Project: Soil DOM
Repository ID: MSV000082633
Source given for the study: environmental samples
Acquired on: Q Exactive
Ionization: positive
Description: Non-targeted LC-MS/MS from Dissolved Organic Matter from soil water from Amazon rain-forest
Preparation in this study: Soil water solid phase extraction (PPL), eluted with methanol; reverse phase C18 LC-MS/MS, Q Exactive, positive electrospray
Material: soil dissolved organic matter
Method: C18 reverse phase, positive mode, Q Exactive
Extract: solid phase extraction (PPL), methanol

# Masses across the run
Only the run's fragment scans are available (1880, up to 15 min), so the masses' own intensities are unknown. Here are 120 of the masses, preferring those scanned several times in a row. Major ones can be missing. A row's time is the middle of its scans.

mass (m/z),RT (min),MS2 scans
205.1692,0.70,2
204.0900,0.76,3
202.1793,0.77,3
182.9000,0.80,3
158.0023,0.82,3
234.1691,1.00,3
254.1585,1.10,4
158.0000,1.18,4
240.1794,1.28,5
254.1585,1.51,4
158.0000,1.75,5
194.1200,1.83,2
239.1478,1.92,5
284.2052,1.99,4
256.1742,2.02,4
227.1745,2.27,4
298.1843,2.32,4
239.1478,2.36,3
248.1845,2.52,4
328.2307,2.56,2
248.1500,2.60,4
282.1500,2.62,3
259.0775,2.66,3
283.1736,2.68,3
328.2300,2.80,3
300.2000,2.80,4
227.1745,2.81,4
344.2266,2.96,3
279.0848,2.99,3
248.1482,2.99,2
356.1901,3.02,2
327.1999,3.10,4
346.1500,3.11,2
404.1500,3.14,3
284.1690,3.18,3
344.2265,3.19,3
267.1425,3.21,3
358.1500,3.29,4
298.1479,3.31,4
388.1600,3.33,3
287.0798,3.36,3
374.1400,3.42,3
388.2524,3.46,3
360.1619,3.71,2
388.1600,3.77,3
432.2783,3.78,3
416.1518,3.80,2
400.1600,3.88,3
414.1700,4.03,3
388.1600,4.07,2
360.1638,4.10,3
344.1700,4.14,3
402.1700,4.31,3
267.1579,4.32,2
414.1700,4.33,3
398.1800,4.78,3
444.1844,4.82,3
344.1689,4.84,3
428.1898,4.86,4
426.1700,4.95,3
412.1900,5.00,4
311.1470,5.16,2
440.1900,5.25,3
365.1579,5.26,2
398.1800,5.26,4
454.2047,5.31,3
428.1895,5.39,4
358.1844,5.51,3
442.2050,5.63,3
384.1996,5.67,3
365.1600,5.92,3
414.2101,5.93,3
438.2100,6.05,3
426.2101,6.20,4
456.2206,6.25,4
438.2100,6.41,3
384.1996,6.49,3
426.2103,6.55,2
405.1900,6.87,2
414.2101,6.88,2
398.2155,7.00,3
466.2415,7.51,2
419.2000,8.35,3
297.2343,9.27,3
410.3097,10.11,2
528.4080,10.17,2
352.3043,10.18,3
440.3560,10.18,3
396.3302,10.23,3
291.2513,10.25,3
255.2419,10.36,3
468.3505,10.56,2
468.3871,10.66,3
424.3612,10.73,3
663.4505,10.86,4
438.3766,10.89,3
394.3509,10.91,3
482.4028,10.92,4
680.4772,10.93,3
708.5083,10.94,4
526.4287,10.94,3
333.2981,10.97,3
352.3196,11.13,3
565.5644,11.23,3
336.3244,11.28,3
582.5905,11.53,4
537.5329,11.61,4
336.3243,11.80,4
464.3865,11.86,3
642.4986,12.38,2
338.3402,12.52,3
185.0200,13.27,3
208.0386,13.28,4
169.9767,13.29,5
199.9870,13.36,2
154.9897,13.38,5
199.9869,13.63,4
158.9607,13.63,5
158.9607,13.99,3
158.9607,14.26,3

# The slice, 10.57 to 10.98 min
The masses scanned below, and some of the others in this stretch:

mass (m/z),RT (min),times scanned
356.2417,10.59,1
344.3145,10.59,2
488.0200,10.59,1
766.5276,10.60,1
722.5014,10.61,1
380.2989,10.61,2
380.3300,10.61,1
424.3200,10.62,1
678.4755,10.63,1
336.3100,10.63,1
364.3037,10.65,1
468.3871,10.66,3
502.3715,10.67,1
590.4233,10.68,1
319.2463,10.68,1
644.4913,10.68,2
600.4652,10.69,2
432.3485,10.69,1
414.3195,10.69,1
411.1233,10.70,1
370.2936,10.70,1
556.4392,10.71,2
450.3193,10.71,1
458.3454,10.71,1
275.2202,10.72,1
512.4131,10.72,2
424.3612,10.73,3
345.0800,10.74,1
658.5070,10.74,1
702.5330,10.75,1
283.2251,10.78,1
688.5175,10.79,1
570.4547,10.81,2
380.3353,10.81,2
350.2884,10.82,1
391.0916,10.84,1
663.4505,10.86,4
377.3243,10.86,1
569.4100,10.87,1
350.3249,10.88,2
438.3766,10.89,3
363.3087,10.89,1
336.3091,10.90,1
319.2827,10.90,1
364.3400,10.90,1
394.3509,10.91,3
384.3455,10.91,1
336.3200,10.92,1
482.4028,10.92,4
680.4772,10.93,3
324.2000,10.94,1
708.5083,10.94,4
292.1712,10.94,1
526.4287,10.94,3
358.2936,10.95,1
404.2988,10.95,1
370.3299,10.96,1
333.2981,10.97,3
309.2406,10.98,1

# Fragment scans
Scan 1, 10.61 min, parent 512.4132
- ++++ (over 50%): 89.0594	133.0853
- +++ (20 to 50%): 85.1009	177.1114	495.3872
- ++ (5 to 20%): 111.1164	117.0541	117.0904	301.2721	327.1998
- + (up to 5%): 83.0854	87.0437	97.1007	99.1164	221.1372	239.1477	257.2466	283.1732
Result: [M+NH4]+ of C26H54O8; probably Dodecylheptaglycol, CCCCCCCCCCCCOCCOCCOCCOCCOCCOCCOCCO or a near isomer. Likely class: Organooxygen compounds.
Peak assignments: 495.3872 C26H55O8+ (NH3 lost) | 327.1998 C14H31O8+ (C12H27N lost) | 283.1732 C12H27O7+ | 257.2466 C16H33O2+ | 177.1114 C8H17O4+ | 133.0853 C6H13O3+ | 117.0904 C6H13O2+ | 117.0541 C5H9O3+ | 111.1164 C8H15+ | 99.1164 C7H15+ | 97.1007 C7H13+ | 89.0594 C4H9O2+ | 87.0437 C4H7O2+ | 85.1009 C6H13+

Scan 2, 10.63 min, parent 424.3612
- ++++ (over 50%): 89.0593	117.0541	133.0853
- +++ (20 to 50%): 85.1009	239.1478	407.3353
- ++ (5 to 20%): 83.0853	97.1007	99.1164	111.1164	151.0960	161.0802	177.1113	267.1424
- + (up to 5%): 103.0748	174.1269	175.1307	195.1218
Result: [M+NH4]+ of C22H46O6; probably Laureth-5, CCCCCCCCCCCCOCCOCCOCCOCCOCCO or a near isomer. Likely class: Organooxygen compounds.
Peak assignments: 407.3353 C22H47O6+ (NH3 lost) | 239.1478 C10H23O6+ (C12H27N lost) | 195.1218 C8H19O5+ | 161.0802 C7H13O4+ | 151.0960 C6H15O4+ | 117.0541 C5H9O3+ | 111.1164 C8H15+ | 99.1164 C7H15+ | 97.1007 C7H13+ | 85.1009 C6H13+ | 83.0853 C6H11+
Possible structures for C22H46O6 [M+NH4]+ (probability): Laureth-5, CCCCCCCCCCCCOCCOCCOCCOCCOCCO 0.48 | CCCCCCCC(C)CCCOCCOCCOCCOCCOCCO 0.04 | CCCCCCC(C)CCCCOCCOCCOCCOCCOCCO 0.03 | other 0.45

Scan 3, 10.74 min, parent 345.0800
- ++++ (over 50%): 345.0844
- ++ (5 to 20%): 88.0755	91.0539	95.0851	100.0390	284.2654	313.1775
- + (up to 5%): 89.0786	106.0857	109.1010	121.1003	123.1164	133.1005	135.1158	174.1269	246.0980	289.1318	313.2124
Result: Low-mass fragments fit 135.1158 C10H15+, 133.1005 C10H13+, 123.1164 C9H15+, 121.1003 C9H13+, 109.1010 C8H13+, 106.0857 C4H12NO2+, 100.0390 C4H6NO2+, 95.0851 C7H11+, 91.0539 C7H7+, 88.0755 C4H10NO+.

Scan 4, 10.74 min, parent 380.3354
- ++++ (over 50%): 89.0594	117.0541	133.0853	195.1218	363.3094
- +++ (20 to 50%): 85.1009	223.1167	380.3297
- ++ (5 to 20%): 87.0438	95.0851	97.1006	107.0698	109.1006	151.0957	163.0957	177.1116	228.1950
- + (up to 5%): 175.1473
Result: [M+NH4]+ of C20H42O5; a weak lead is 3,6,9,12-Tetraoxatetracosan-1-ol, CCCCCCCCCCCCOCCOCCOCCOCCO or something close to it. Likely class: Organooxygen compounds.
Peak assignments: 363.3094 C20H43O5+ (NH3 lost) | 195.1218 C8H19O5+ (C12H27N lost) | 175.1473 C13H19+ | 163.0957 C7H15O4+ | 151.0957 C6H15O4+ | 117.0541 C5H9O3+ | 109.1006 C8H13+ | 107.0698 C4H11O3+ | 97.1006 C7H13+ | 95.0851 C7H11+ | 87.0438 C4H7O2+ | 85.1009 C6H13+

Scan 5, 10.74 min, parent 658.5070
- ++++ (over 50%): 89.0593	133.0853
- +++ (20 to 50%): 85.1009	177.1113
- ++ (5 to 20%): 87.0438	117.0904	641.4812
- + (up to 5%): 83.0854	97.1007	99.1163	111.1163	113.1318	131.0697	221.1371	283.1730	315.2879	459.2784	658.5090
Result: Level 3: related to the [M+NH4]+ ion of Polidocanol, CCCCCCCCCCCCOCCOCCOCCOCCOCCOCCOCCOCCOCCO, with +C3H6O (+58.0419 Da). Likely C33H68O11, observed as [M+NH4]+. The link is tentative.
Peak assignments: 658.5090 C33H72NO11+ precursor | 641.4812 C33H69O11+ (NH3 lost) | 315.2879 C19H39O3+ | 283.1730 C12H27O7+ | 221.1371 C10H21O5+ | 177.1113 C8H17O4+ | 133.0853 C6H13O3+ | 131.0697 C6H11O3+ | 117.0904 C6H13O2+ | 113.1318 C8H17+ | 111.1163 C8H15+ | 99.1163 C7H15+ | 97.1007 C7H13+ | 89.0593 C4H9O2+ | 87.0438 C4H7O2+ | 85.1009 C6H13+ | 83.0854 C6H11+

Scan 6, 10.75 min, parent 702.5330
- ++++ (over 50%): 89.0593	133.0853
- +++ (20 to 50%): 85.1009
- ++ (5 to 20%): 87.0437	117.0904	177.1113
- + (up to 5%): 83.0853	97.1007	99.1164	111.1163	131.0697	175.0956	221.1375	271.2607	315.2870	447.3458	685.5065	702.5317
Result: C35H76NO12+; most likely C35H72O12 as [M+NH4]+. No structure assigned. Likely class: Organooxygen compounds.
Peak assignments: 702.5317 C35H76NO12+ precursor | 685.5065 C35H73O12+ (NH3 lost) | 177.1113 C8H17O4+ | 133.0853 C6H13O3+ | 117.0904 C6H13O2+ | 89.0593 C4H9O2+ | 87.0437 C4H7O2+ | 85.1009 C6H13+
Possible structures for C35H72O12 [M+NH4]+ (probability): CCCCCCCCCCCCCOCCOCCOCCOCCOCCOCCOCCOCCOCCOCCOCCO 0.47 | CC(C)CCCCCCCCCCOCCOCCOCCOCCOCCOCCOCCOCCOCCOCCOCCO 0.04 | other 0.49

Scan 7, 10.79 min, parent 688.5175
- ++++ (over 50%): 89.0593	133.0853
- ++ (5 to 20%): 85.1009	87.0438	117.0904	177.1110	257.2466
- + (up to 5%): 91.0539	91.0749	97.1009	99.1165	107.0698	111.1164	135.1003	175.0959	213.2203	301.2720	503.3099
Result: C34H74NO12+; most likely C34H70O12 as [M+NH4]+. No structure assigned. Likely class: Organooxygen compounds.
Peak assignments: 257.2466 C16H33O2+ | 177.1110 C8H17O4+ | 133.0853 C6H13O3+ | 117.0904 C6H13O2+ | 89.0593 C4H9O2+ | 87.0438 C4H7O2+ | 85.1009 C6H13+
Possible structures for C34H70O12 [M+NH4]+ (probability): CCCCCCCCCCCCOCCOCCOCCOCCOCCOCCOCCOCCOCCOCCOCCO 0.46 | CCCCCCCCCCOCC(C)OCC(C)OCCOCCOCCOCCOCCOCCOCCOCCOCCO (in silico) 0.06 | other 0.48

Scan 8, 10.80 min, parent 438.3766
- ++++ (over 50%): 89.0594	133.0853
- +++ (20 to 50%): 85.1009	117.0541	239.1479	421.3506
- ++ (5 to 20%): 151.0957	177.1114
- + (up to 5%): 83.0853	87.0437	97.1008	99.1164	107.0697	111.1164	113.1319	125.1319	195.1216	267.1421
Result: C23H52NO6+; most likely C23H48O6 as [M+NH4]+. No structure assigned. Likely class: Organooxygen compounds.
Peak assignments: 421.3506 C23H49O6+ (NH3 lost) | 239.1479 C10H23O6+ (C13H29N lost) | 195.1216 C8H19O5+ | 151.0957 C6H15O4+ | 117.0541 C5H9O3+ | 99.1164 C7H15+ | 85.1009 C6H13+

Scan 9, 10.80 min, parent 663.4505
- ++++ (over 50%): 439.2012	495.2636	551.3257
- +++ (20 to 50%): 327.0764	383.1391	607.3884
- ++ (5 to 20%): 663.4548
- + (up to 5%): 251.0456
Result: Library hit: Tris(2,4-di-tert-butylphenyl)phosphate; C42H63O4P; [M+H]+; CC(C)(C)c1ccc(OP(=O)(Oc2ccc(C(C)(C)C)cc2C(C)(C)C)Oc2ccc(C(C)(C)C)cc2C(C)(C)C)c(C(C)(C)C)c1. Class: Organic phosphoric acids and derivatives.
Peak assignments: 663.4548 C42H64O4P+ precursor | 607.3884 C38H56O4P+ (C4H8 lost) | 551.3257 C34H48O4P+ (C8H16 lost) | 495.2636 C30H40O4P+ (C12H24 lost) | 439.2012 C26H32O4P+ | 383.1391 C22H24O4P+

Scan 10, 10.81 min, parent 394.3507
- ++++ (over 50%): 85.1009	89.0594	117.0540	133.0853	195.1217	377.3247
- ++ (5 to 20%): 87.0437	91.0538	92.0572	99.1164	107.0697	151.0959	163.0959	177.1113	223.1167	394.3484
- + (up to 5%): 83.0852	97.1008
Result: C21H48NO5+; most likely C21H44O5 as [M+NH4]+. No structure assigned. Likely class: Organooxygen compounds.
Peak assignments: 394.3484 C21H48NO5+ precursor | 377.3247 C21H45O5+ (NH3 lost) | 195.1217 C8H19O5+ (C13H29N lost) | 163.0959 C7H15O4+ | 151.0959 C6H15O4+ | 117.0540 C5H9O3+ | 107.0697 C4H11O3+ | 99.1164 C7H15+ | 97.1008 C7H13+ | 91.0538 C7H7+ | 87.0437 C4H7O2+ | 85.1009 C6H13+ | 83.0852 C6H11+
Possible structures for C21H44O5 [M+NH4]+ (probability): 2-[2-[2-(2-tridecoxyethoxy)ethoxy]ethoxy]ethanol, CCCCCCCCCCCCCOCCOCCOCCOCCO 0.39 | 2-[2-[2-[2-(11-methyldodecoxy)ethoxy]ethoxy]ethoxy]ethanol, CC(C)CCCCCCCCCCOCCOCCOCCOCCO 0.11 | CCCCCCCCCC(C)CCOCCOCCOCCOCCO (in silico) 0.03 | other 0.47

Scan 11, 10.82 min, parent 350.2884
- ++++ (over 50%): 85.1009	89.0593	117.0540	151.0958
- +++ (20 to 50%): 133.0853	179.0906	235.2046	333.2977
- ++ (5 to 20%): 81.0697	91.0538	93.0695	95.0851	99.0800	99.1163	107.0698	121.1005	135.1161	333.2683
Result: C18H40NO5+; most likely C18H36O5 as [M+NH4]+. No structure assigned.
Peak assignments: 235.2046 C16H27O+ | 179.0906 C7H15O5+ (C11H25N lost) | 151.0958 C6H15O4+ (C12H25NO lost) | 135.1161 C10H15+ | 121.1005 C9H13+ | 117.0540 C5H9O3+ | 107.0698 C4H11O3+ | 99.1163 C7H15+ | 99.0800 C6H11O+ | 95.0851 C7H11+ | 93.0695 C7H9+ | 91.0538 C7H7+ | 85.1009 C6H13+ | 81.0697 C6H9+
Possible structures for C18H36O5 [M+NH4]+ (probability): CCCCCCCCCCCOCCOCCOCC(=O)OC (in silico) 0.08 | CCCCCCCCCCCOCCOCCOCCOC=O (in silico) 0.04 | other 0.88

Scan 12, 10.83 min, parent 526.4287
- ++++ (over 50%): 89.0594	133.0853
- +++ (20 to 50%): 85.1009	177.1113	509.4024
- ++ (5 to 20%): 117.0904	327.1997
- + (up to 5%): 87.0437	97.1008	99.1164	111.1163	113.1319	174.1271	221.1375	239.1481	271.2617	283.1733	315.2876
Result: C27H60NO8+; most likely C27H56O8 as [M+NH4]+. No structure assigned. Likely class: Organooxygen compounds.
Peak assignments: 509.4024 C27H57O8+ (NH3 lost) | 327.1997 C14H31O8+ (C13H29N lost) | 283.1733 C12H27O7+ | 117.0904 C6H13O2+ | 111.1163 C8H15+ | 85.1009 C6H13+
Possible structures for C27H56O8 [M+NH4]+ (probability): CCCCCCCCCCCCCOCCOCCOCCOCCOCCOCCOCCO 0.19 | CCCCCCCCCCCC(C)OCCOCCOCCOCCOCCOCCOCCO (in silico) 0.10 | other 0.71

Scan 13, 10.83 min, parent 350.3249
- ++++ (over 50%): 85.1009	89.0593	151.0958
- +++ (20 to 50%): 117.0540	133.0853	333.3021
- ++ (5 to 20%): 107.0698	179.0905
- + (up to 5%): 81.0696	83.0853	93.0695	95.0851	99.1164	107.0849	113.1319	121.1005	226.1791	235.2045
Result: C19H44NO4+; most likely C19H40O4 as [M+NH4]+. No structure assigned. Likely class: Organooxygen compounds.
Peak assignments: 151.0958 C6H15O4+ (C13H29N lost) | 121.1005 C9H13+ | 117.0540 C5H9O3+ | 107.0698 C4H11O3+ | 99.1164 C7H15+ | 95.0851 C7H11+ | 93.0695 C7H9+ | 85.1009 C6H13+ | 81.0696 C6H9+
Possible structures for C19H40O4 [M+NH4]+ (probability): 2-[2-(2-tridecoxyethoxy)ethoxy]ethanol, CCCCCCCCCCCCCOCCOCCOCCO 0.48 | other 0.52

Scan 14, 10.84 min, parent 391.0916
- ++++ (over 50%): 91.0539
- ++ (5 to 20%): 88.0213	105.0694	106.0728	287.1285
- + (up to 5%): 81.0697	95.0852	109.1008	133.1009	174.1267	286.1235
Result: Tentative formulas, best first: C16H20N2NaO6S+ 0.12. Low-mass fragments fit 105.0694 C8H9+, 91.0539 C7H7+.

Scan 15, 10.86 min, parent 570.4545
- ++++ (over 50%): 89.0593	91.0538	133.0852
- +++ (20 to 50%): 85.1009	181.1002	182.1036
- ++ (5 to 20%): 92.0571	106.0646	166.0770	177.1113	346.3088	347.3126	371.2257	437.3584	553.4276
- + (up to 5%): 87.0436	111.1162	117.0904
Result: Best ion formula, uncertain: C29H64NO9+.
Peak assignments: 553.4276 C29H61O9+ (NH3 lost) | 371.2257 C16H35O9+ (C13H29N lost) | 181.1002 C14H13+ | 177.1113 C8H17O4+ | 133.0852 C6H13O3+ | 117.0904 C6H13O2+ | 91.0538 C7H7+ | 89.0593 C4H9O2+ | 85.1009 C6H13+

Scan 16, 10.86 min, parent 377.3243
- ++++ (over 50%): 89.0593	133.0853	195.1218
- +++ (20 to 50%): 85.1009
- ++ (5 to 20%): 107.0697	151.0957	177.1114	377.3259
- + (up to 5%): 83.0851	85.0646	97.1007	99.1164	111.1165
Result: Elutes with scan 10, and together they fit one molecule, C21H44O5, as [M+NH4]+ there and [M+H]+ here. So this ion is probably C21H45O5+.
Peak assignments: 377.3259 C21H45O5+ precursor | 195.1218 C8H19O5+ (C13H26 lost) | 151.0957 C6H15O4+ | 107.0697 C4H11O3+ | 85.1009 C6H13+

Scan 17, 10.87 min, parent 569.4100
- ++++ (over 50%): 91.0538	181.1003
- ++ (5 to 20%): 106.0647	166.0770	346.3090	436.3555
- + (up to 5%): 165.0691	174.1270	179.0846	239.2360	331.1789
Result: Low-mass fragments fit 106.0647 C7H8N+, 91.0538 C7H7+.

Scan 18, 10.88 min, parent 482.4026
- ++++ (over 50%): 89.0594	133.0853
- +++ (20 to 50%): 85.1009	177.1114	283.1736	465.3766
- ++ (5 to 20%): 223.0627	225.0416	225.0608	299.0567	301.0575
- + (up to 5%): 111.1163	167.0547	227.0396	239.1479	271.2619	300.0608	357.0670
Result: C25H56NO7+; most likely C25H52O7 as [M+NH4]+. No structure assigned. Likely class: Organooxygen compounds.
Peak assignments: 465.3766 C25H53O7+ (NH3 lost) | 283.1736 C12H27O7+ (C13H29N lost) | 85.1009 C6H13+

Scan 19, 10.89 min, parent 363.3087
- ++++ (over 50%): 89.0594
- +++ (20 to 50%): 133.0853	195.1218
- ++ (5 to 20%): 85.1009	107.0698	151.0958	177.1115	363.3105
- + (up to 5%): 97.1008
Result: Appears at about the same time as scan 4, and together they fit one molecule, C20H42O5, as [M+NH4]+ there and [M+H]+ here. So this ion is probably C20H43O5+.
Peak assignments: 363.3105 C20H43O5+ precursor | 195.1218 C8H19O5+ (C12H24 lost) | 151.0958 C6H15O4+ | 107.0698 C4H11O3+ | 85.1009 C6H13+

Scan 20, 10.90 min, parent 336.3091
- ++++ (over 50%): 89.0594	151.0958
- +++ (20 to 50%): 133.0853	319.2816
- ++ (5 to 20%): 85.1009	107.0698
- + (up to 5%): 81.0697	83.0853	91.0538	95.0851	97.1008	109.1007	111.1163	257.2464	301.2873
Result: [M+NH4]+ of C18H38O4; probably Triethylene Glycol Monododecyl Ether, CCCCCCCCCCCCOCCOCCOCCO or a near isomer. Likely class: Organooxygen compounds.
Peak assignments: 151.0958 C6H15O4+ (C12H27N lost) | 107.0698 C4H11O3+ | 97.1008 C7H13+ | 95.0851 C7H11+ | 85.1009 C6H13+ | 81.0697 C6H9+

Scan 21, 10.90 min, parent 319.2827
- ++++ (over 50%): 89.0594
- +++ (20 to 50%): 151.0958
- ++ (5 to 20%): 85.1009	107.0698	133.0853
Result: Comes out with scan 20, and the two masses fit one molecule, C18H38O4, as [M+NH4]+ there and [M+H]+ here. [M+H]+ of C18H38O4. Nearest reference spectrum Triethylene Glycol Monododecyl Ether, CCCCCCCCCCCCOCCOCCOCCO; the fit is partial, so an isomer is as likely. Chain isomers are possible.
Peak assignments: 151.0958 C6H15O4+ (C12H24 lost) | 107.0698 C4H11O3+ | 85.1009 C6H13+

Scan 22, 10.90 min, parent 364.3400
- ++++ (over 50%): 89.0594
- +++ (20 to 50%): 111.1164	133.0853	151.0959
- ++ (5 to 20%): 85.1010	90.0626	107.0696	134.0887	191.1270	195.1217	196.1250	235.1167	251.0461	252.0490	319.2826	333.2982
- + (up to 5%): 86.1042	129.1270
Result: [M+NH4]+ of C20H42O4; a weak lead is 2-[2-(2-tetradecoxyethoxy)ethoxy]ethanol, CCCCCCCCCCCCCCOCCOCCOCCO or something close to it. Likely class: Organooxygen compounds.
Peak assignments: 333.2982 C19H41O4+ (CH5N lost) | 319.2826 C18H39O4+ (C2H7N lost) | 191.1270 C9H19O4+ | 151.0959 C6H15O4+ | 129.1270 C8H17O+ | 111.1164 C8H15+ | 107.0696 C4H11O3+ | 85.1010 C6H13+

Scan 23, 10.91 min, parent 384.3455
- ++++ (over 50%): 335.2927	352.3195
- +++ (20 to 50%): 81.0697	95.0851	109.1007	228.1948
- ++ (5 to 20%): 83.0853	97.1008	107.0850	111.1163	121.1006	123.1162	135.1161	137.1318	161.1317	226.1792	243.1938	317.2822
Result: C23H46NO3+; most likely C23H45NO3 as [M+H]+. No structure assigned.
Peak assignments: 352.3195 C22H42NO2+ (CH4O lost) | 335.2927 C22H39O2+ | 317.2822 C22H37O+ | 243.1938 C14H27O3+ (C9H19N lost) | 228.1948 C13H26NO2+ (C10H20O lost) | 226.1792 C13H24NO2+ (C10H22O lost) | 161.1317 C12H17+ | 137.1318 C10H17+ | 135.1161 C10H15+ | 123.1162 C9H15+ | 121.1006 C9H13+ | 111.1163 C8H15+ | 109.1007 C8H13+ | 107.0850 C8H11+ | 97.1008 C7H13+ | 95.0851 C7H11+ | 83.0853 C6H11+ | 81.0697 C6H9+

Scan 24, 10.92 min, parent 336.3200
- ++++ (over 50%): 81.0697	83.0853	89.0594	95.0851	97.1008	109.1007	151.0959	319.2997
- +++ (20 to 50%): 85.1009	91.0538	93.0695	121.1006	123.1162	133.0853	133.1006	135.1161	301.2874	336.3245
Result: Low-mass fragments fit 135.1161 C10H15+, 133.1006 C10H13+, 133.0853 C6H13O3+, 123.1162 C9H15+, 121.1006 C9H13+, 109.1007 C8H13+, 97.1008 C7H13+, 95.0851 C7H11+, 93.0695 C7H9+, 91.0538 C7H7+, 89.0594 C4H9O2+, 85.1009 C6H13+, 83.0853 C6H11+, 81.0697 C6H9+.

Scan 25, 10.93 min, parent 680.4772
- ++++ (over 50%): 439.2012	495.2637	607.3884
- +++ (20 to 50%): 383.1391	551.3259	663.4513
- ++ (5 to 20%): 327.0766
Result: Elutes with scan 9, and the two masses fit one molecule, C42H63O4P, as [M+H]+ there and [M+NH4]+ here. [M+NH4]+ of C42H63O4P, probably Tris(2,4-di-tert-butylphenyl)phosphate, CC(C)(C)c1ccc(OP(=O)(Oc2ccc(C(C)(C)C)cc2C(C)(C)C)Oc2ccc(C(C)(C)C)cc2C(C)(C)C)c(C(C)(C)C)c1. Likely class: Organic phosphoric acids and derivatives.
Peak assignments: 663.4513 C42H64O4P+ (NH3 lost) | 607.3884 C38H56O4P+ (C4H11N lost) | 551.3259 C34H48O4P+ (C8H19N lost) | 495.2637 C30H40O4P+ (C12H27N lost) | 439.2012 C26H32O4P+ | 383.1391 C22H24O4P+ | 327.0766 C18H16O4P+
Possible structures for C42H63O4P [M+NH4]+ (probability): Tris(2,4-di-tert-butylphenyl)phosphate, CC(C)(C)c1ccc(OP(=O)(Oc2ccc(C(C)(C)C)cc2C(C)(C)C)Oc2ccc(C(C)(C)C)cc2C(C)(C)C)c(C(C)(C)C)c1 0.74 | other 0.26

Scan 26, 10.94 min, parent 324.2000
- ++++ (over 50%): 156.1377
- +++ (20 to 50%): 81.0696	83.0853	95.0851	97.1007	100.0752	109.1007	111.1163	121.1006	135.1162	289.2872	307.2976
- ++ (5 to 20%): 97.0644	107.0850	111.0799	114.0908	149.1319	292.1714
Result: Best ion formula, uncertain: C14H30NO7+. This spectrum alone may not be enough to confirm it.
Peak assignments: 156.1377 C9H18NO+ (C5H12O6 lost) | 149.1319 C11H17+ | 135.1162 C10H15+ | 121.1006 C9H13+ | 111.1163 C8H15+ | 111.0799 C7H11O+ | 109.1007 C8H13+ | 107.0850 C8H11+ | 97.1007 C7H13+ | 97.0644 C6H9O+ | 95.0851 C7H11+ | 83.0853 C6H11+ | 81.0696 C6H9+

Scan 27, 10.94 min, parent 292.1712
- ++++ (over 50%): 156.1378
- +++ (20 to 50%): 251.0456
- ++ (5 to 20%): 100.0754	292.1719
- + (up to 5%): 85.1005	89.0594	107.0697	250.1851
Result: Tentative formulas, best first: C17H26NOS+ 0.24. Low-mass fragments fit 156.1378 C9H18NO+, 100.0754 C5H10NO+.

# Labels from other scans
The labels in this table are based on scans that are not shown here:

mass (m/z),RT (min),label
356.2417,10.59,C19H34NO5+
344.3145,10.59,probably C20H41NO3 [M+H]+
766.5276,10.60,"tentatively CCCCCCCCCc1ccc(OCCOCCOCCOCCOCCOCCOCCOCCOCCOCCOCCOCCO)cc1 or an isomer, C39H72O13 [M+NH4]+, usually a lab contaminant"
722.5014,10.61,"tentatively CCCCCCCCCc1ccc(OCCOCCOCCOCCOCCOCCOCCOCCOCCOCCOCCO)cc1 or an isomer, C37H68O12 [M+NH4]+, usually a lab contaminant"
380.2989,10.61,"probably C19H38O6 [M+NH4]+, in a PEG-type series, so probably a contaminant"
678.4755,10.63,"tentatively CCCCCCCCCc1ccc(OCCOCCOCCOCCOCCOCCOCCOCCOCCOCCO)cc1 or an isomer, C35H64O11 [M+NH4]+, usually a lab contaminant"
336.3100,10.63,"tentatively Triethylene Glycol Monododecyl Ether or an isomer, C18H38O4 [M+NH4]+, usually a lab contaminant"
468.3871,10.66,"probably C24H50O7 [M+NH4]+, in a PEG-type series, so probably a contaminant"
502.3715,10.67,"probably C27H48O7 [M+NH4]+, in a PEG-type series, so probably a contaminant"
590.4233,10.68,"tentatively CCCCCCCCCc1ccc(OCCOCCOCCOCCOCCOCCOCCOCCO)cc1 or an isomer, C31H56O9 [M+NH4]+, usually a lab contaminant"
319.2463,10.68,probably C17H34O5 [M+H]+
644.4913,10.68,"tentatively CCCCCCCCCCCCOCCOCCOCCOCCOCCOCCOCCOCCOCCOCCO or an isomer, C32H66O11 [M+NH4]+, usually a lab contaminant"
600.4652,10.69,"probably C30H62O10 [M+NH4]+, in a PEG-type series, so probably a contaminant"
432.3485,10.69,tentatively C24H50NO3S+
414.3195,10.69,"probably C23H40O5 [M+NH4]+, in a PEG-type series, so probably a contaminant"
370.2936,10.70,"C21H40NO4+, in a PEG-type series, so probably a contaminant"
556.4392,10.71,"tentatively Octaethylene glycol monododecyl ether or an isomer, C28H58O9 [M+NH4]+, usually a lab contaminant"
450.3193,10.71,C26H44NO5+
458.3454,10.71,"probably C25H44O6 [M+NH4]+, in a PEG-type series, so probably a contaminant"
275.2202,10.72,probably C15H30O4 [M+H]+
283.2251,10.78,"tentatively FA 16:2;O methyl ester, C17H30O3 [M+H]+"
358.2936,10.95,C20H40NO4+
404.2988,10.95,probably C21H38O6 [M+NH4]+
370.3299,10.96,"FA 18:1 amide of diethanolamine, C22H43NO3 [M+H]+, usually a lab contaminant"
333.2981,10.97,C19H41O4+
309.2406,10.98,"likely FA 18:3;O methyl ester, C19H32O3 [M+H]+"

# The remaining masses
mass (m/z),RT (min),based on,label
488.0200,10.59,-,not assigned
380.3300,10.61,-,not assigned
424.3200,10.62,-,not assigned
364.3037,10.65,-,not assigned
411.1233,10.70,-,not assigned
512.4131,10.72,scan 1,"likely Dodecylheptaglycol or an isomer, C26H54O8 [M+NH4]+, usually a lab contaminant"
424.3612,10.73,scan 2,"likely Laureth-5 or an isomer, C22H46O6 [M+NH4]+, usually a lab contaminant"
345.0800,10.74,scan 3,not assigned
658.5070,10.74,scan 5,probably C33H68O11 [M+NH4]+
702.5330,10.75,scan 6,probably C35H72O12 [M+NH4]+
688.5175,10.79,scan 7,"probably C34H70O12 [M+NH4]+, in a PEG-type series, so probably a contaminant"
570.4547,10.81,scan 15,"tentatively C29H64NO9+, in a PEG-type series, so probably a contaminant"
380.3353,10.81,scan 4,"tentatively 3,6,9,12-Tetraoxatetracosan-1-ol or an isomer, C20H42O5 [M+NH4]+, usually a lab contaminant"
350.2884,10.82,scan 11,probably C18H36O5 [M+NH4]+
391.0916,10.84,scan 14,not assigned
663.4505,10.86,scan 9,"putatively Tris(2,4-di-tert-butylphenyl)phosphate, C42H63O4P [M+H]+, usually a lab contaminant"
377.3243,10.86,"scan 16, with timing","probably [M+H]+ of the molecule that gives 394.3509 (C21H44O5), in a PEG-type series, so probably a contaminant"
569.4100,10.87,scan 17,not assigned
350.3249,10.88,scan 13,"probably C19H40O4 [M+NH4]+, in a PEG-type series, so probably a contaminant"
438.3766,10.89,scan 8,"probably C23H48O6 [M+NH4]+, in a PEG-type series, so probably a contaminant"
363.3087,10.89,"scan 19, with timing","probably [M+H]+ of the molecule that gives 380.3353 (tentatively 3,6,9,12-Tetraoxatetracosan-1-ol or an isomer), usually a lab contaminant"
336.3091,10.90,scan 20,"likely Triethylene Glycol Monododecyl Ether or an isomer, C18H38O4 [M+NH4]+, usually a lab contaminant"
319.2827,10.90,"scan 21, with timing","probably [M+H]+ of the molecule that gives 336.3091 (likely Triethylene Glycol Monododecyl Ether or an isomer), usually a lab contaminant"
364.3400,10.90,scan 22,"tentatively 2-[2-(2-tetradecoxyethoxy)ethoxy]ethanol or an isomer, C20H42O4 [M+NH4]+, usually a lab contaminant"
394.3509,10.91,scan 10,"probably C21H44O5 [M+NH4]+, in a PEG-type series, so probably a contaminant"
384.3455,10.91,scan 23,probably C23H45NO3 [M+H]+
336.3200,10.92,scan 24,not assigned
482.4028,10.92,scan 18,"probably C25H52O7 [M+NH4]+, in a PEG-type series, so probably a contaminant"
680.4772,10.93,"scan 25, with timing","probably [M+NH4]+ of the molecule that gives 663.4505 (putatively Tris(2,4-di-tert-butylphenyl)phosphate), usually a lab contaminant"
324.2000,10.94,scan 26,tentatively C14H30NO7+
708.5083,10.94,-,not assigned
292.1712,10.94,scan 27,not assigned
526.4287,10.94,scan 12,"probably C27H56O8 [M+NH4]+, in a PEG-type series, so probably a contaminant"

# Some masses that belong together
- At 10.81 min, 2 masses probably come from one molecule, tentatively 3,6,9,12-Tetraoxatetracosan-1-ol or an isomer (C20H42O5), usually a lab contaminant: 380.3353 [M+NH4]+ and 363.3087 [M+H]+.
- At 10.86 min, 2 masses probably come from one molecule, putatively Tris(2,4-di-tert-butylphenyl)phosphate (C42H63O4P), usually a lab contaminant: 663.4505 [M+H]+ and 680.4772 [M+NH4]+.
- At 10.90 min, 2 masses probably come from one molecule, likely Triethylene Glycol Monododecyl Ether or an isomer (C18H38O4), usually a lab contaminant: 336.3091 [M+NH4]+ and 319.2827 [M+H]+.
- At 10.91 min, 2 masses probably come from one molecule, C21H44O5, in a PEG-type series, so probably a contaminant: 394.3509 [M+NH4]+ and 377.3243 [M+H]+.